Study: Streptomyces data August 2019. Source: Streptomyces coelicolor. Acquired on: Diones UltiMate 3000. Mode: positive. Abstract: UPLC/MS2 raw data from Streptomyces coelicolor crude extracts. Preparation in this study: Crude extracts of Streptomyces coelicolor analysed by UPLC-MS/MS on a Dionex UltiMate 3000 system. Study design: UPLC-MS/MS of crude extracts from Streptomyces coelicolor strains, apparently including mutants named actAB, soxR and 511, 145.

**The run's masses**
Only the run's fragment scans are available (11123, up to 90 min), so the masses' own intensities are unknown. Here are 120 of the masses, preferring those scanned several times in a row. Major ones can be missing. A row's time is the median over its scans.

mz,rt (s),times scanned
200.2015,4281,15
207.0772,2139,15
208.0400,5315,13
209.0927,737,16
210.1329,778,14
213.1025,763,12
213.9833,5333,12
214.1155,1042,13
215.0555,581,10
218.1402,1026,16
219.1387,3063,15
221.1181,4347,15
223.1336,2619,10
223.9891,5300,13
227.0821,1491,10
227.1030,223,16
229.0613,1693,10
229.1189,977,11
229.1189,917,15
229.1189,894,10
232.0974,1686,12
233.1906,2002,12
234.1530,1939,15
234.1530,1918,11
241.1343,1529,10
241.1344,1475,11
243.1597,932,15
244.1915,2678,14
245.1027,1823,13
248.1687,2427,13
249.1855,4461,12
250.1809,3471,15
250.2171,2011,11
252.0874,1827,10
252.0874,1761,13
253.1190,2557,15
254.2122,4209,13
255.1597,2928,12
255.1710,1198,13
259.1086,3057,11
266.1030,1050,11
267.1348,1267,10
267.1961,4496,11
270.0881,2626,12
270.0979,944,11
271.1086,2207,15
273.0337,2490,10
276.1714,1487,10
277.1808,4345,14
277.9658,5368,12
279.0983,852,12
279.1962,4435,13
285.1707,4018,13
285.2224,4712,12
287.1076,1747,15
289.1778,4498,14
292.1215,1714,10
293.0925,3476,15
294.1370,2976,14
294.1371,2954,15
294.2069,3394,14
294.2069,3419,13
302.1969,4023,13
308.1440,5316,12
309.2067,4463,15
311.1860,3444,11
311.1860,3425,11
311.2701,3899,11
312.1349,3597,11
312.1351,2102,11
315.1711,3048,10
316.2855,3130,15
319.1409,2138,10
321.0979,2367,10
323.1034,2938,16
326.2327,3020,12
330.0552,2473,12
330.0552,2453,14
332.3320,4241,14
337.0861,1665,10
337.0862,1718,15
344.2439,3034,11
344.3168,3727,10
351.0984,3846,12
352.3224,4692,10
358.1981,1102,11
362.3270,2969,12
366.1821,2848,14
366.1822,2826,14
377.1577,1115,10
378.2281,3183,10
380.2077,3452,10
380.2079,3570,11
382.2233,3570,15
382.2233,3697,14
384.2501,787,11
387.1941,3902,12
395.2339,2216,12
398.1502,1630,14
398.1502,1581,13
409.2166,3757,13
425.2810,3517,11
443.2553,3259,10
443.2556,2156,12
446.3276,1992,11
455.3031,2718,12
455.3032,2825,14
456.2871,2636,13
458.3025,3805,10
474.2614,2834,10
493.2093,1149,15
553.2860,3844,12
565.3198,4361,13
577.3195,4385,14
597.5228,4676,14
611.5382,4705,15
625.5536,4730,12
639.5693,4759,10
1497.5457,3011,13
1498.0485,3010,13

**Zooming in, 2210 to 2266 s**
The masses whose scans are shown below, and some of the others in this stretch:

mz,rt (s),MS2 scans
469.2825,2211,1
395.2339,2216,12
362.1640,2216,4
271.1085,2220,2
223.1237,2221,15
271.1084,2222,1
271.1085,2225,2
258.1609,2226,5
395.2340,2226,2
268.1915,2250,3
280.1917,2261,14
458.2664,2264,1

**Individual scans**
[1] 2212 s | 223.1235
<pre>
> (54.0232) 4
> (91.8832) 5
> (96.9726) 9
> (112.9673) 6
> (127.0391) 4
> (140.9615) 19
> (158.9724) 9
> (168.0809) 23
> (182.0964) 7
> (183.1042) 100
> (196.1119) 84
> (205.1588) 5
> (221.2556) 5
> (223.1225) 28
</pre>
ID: C15H15N2+; most likely C15H14N2 as [M+H]+. No structure assigned. Estimated probability 0.98.
Peak formulas, by exact mass: 168.0809 C12H10N+ (C3H5N lost); 182.0964 C13H12N+ (C2H3N lost); 183.1042 C13H13N+•; 196.1119 C14H14N+ (HCN lost); 223.1225 C15H15N2+ precursor

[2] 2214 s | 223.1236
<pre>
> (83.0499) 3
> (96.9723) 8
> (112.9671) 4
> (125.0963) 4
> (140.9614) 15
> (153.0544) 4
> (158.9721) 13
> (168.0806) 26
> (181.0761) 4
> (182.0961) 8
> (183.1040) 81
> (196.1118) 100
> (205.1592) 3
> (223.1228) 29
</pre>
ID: C15H15N2+; most likely C15H14N2 as [M+H]+. No structure assigned. Estimated probability 0.98.
Peak formulas, by exact mass: 168.0806 C12H10N+ (C3H5N lost); 182.0961 C13H12N+ (C2H3N lost); 183.1040 C13H13N+•; 196.1118 C14H14N+ (HCN lost); 223.1228 C15H15N2+ precursor

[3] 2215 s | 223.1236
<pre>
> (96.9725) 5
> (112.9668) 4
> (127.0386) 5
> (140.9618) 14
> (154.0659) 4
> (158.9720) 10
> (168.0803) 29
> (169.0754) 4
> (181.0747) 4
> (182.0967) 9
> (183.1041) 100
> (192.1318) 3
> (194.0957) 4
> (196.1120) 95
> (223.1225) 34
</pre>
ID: C15H15N2+; most likely C15H14N2 as [M+H]+. No structure assigned. Estimated probability 0.98.
Peak formulas, by exact mass: 168.0803 C12H10N+ (C3H5N lost); 182.0967 C13H12N+ (C2H3N lost); 183.1041 C13H13N+•; 196.1120 C14H14N+ (HCN lost); 223.1225 C15H15N2+ precursor

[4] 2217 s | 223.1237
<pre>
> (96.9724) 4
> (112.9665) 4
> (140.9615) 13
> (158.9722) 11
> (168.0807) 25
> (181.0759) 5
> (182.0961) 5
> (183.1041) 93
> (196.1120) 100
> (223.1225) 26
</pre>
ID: C15H15N2+; most likely C15H14N2 as [M+H]+. No structure assigned. Estimated probability 0.99.
Peak formulas, by exact mass: 168.0807 C12H10N+ (C3H5N lost); 181.0759 C12H9N2+ (C3H6 lost); 182.0961 C13H12N+ (C2H3N lost); 183.1041 C13H13N+•; 196.1120 C14H14N+ (HCN lost); 223.1225 C15H15N2+ precursor

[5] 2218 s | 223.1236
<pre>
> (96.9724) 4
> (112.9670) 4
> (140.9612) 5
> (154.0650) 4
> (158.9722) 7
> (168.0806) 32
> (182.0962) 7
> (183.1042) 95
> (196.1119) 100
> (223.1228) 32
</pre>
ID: C15H15N2+; most likely C15H14N2 as [M+H]+. No structure assigned. Estimated probability 0.99.
Peak formulas, by exact mass: 168.0806 C12H10N+ (C3H5N lost); 182.0962 C13H12N+ (C2H3N lost); 183.1042 C13H13N+•; 196.1119 C14H14N+ (HCN lost); 223.1228 C15H15N2+ precursor

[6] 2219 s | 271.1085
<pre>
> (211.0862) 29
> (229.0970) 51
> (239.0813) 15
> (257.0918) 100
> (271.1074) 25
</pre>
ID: C15H15N2O3+; most likely C15H14N2O3 as [M+H]+. No structure assigned. Estimated probability 1.00.
Peak formulas, by exact mass: 211.0862 C13H11N2O+ (C2H4O2 lost); 229.0970 C13H13N2O2+ (C2H2O lost); 239.0813 C14H11N2O2+ (CH4O lost); 257.0918 C14H13N2O3+ (CH2 lost); 271.1074 C15H15N2O3+ precursor
Chance of each structure for C15H14N2O3 [M+H]+: 0.14 Sphecoline C, COC(=O)c1cc2c([nH]c3ccccc32)c(C(C)O)n1; 0.04 COC(=O)c1cc2c([nH]c3ccccc32)c(CCO)n1 (in silico); 0.82 none of these

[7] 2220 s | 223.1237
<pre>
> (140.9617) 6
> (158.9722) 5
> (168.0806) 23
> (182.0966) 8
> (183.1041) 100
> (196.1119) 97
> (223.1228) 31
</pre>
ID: The ion is C15H15N2+. Estimated probability 1.00.
Peak formulas, by exact mass: 168.0806 C12H10N+ (C3H5N lost); 182.0966 C13H12N+ (C2H3N lost); 183.1041 C13H13N+•; 196.1119 C14H14N+ (HCN lost); 223.1228 C15H15N2+ precursor

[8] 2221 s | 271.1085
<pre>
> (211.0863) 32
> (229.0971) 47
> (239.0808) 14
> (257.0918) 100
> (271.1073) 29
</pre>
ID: C15H15N2O3+; most likely C15H14N2O3 as [M+H]+. No structure assigned. Estimated probability 1.00.
Peak formulas, by exact mass: 211.0863 C13H11N2O+ (C2H4O2 lost); 229.0971 C13H13N2O2+ (C2H2O lost); 239.0808 C14H11N2O2+ (CH4O lost); 257.0918 C14H13N2O3+ (CH2 lost); 271.1073 C15H15N2O3+ precursor
Chance of each structure for C15H14N2O3 [M+H]+: 0.14 Sphecoline C, COC(=O)c1cc2c([nH]c3ccccc32)c(C(C)O)n1; 0.04 COC(=O)c1cc2c([nH]c3ccccc32)c(CCO)n1 (in silico); 0.82 none of these

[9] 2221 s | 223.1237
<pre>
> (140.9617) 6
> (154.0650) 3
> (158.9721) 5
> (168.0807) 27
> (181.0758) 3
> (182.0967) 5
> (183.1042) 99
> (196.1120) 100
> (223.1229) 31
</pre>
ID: The ion is C15H15N2+. Estimated probability 1.00.
Peak formulas, by exact mass: 168.0807 C12H10N+ (C3H5N lost); 182.0967 C13H12N+ (C2H3N lost); 183.1042 C13H13N+•; 196.1120 C14H14N+ (HCN lost); 223.1229 C15H15N2+ precursor

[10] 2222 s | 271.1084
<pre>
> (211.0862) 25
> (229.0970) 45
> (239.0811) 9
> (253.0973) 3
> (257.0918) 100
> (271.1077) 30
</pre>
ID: C15H15N2O3+; most likely C15H14N2O3 as [M+H]+. No structure assigned. Estimated probability 1.00.
Peak formulas, by exact mass: 211.0862 C13H11N2O+ (C2H4O2 lost); 229.0970 C13H13N2O2+ (C2H2O lost); 239.0811 C14H11N2O2+ (CH4O lost); 257.0918 C14H13N2O3+ (CH2 lost); 271.1077 C15H15N2O3+ precursor
Chance of each structure for C15H14N2O3 [M+H]+: 0.14 Sphecoline C, COC(=O)c1cc2c([nH]c3ccccc32)c(C(C)O)n1; 0.04 COC(=O)c1cc2c([nH]c3ccccc32)c(CCO)n1 (in silico); 0.82 none of these

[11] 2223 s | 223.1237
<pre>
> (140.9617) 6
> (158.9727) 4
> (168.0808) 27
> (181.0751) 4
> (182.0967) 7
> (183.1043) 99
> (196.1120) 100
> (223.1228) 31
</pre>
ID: The ion is C15H15N2+. Estimated probability 1.00.
Peak formulas, by exact mass: 168.0808 C12H10N+ (C3H5N lost); 182.0967 C13H12N+ (C2H3N lost); 183.1043 C13H13N+•; 196.1120 C14H14N+ (HCN lost); 223.1228 C15H15N2+ precursor

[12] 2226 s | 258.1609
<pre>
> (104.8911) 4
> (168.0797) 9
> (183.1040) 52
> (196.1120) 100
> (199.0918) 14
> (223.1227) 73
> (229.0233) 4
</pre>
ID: Best formula C15H19N3O as [M+H]+; not identified further.
Peak formulas, by exact mass: 183.1040 C13H13N+•; 196.1120 C14H14N+ (CH6N2O lost); 223.1227 C15H15N2+ (H2O + NH3 lost)

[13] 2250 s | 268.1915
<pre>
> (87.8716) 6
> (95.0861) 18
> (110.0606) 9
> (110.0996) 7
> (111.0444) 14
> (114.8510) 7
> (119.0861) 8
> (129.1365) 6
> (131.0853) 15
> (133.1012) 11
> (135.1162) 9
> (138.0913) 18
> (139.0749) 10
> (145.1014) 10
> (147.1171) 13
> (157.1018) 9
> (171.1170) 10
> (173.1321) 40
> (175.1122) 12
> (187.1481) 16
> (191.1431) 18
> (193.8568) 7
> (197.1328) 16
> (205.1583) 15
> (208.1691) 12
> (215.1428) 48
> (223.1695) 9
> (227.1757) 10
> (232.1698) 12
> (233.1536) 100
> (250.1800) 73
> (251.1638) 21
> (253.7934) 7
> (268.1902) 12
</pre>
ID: The ion is C15H26NO3+. Estimated probability 1.00.
Peak formulas, by exact mass: 95.0861 C7H11+; 110.0606 C6H8NO+; 111.0444 C6H7O2+; 119.0861 C9H11+; 131.0853 C10H11+; 133.1012 C10H13+; 135.1162 C10H15+; 138.0913 C8H12NO+; 139.0749 C8H11O2+; 145.1014 C11H13+; 147.1171 C11H15+; 157.1018 C12H13+; 171.1170 C13H15+; 173.1321 C13H17+; 175.1122 C12H15O+; 187.1481 C14H19+; 191.1431 C13H19O+ (C2H7NO2 lost); 197.1328 C15H17+; 205.1583 C14H21O+ (CH5NO2 lost); 208.1691 C13H22NO+ (C2H4O2 lost); 215.1428 C15H19O+ (2 H2O + NH3 lost); 223.1695 C14H23O2+ (CH3NO lost); 232.1698 C15H22NO+ (2 H2O lost); 233.1536 C15H21O2+ (H2O + NH3 lost); 250.1800 C15H24NO2+ (H2O lost); 251.1638 C15H23O3+ (NH3 lost); 268.1902 C15H26NO3+ precursor

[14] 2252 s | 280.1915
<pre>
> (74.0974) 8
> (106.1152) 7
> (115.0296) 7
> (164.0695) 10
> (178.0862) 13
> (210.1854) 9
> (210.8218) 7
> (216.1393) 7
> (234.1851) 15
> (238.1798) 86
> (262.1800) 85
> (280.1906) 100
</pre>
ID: C16H26NO3+; most likely C16H25NO3 as [M+H]+. No structure assigned. Estimated probability 0.94.
Peak formulas, by exact mass: 74.0974 C4H12N+; 178.0862 C10H12NO2+; 210.1854 C13H24NO+ (C3H2O2 lost); 216.1393 C14H18NO+; 234.1851 C15H24NO+ (CH2O2 lost); 238.1798 C14H24NO2+ (C2H2O lost); 262.1800 C16H24NO2+ (H2O lost); 280.1906 C16H26NO3+ precursor

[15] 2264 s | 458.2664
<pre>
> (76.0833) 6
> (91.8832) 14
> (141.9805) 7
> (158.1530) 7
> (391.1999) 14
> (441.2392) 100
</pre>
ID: Best ion formula, uncertain: C25H36N3O5+. Estimated probability 0.74.
Peak formulas, by exact mass: 441.2392 C25H33N2O5+ (NH3 lost)

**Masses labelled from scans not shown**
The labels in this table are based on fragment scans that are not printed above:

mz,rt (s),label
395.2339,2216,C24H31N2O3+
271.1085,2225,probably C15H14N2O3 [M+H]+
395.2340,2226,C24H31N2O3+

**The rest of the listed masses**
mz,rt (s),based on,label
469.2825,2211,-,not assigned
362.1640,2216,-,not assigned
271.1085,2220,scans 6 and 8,probably C15H14N2O3 [M+H]+
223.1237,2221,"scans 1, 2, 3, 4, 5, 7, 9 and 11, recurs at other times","probably C15H14N2 [M+H]+ (perhaps background, or a peak's tail)"
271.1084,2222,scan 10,probably C15H14N2O3 [M+H]+
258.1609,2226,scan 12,probably C15H19N3O [M+H]+
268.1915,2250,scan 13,C15H26NO3+
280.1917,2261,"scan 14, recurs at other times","probably C16H25NO3 [M+H]+ (perhaps background, or a peak's tail)"
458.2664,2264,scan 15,tentatively C25H36N3O5+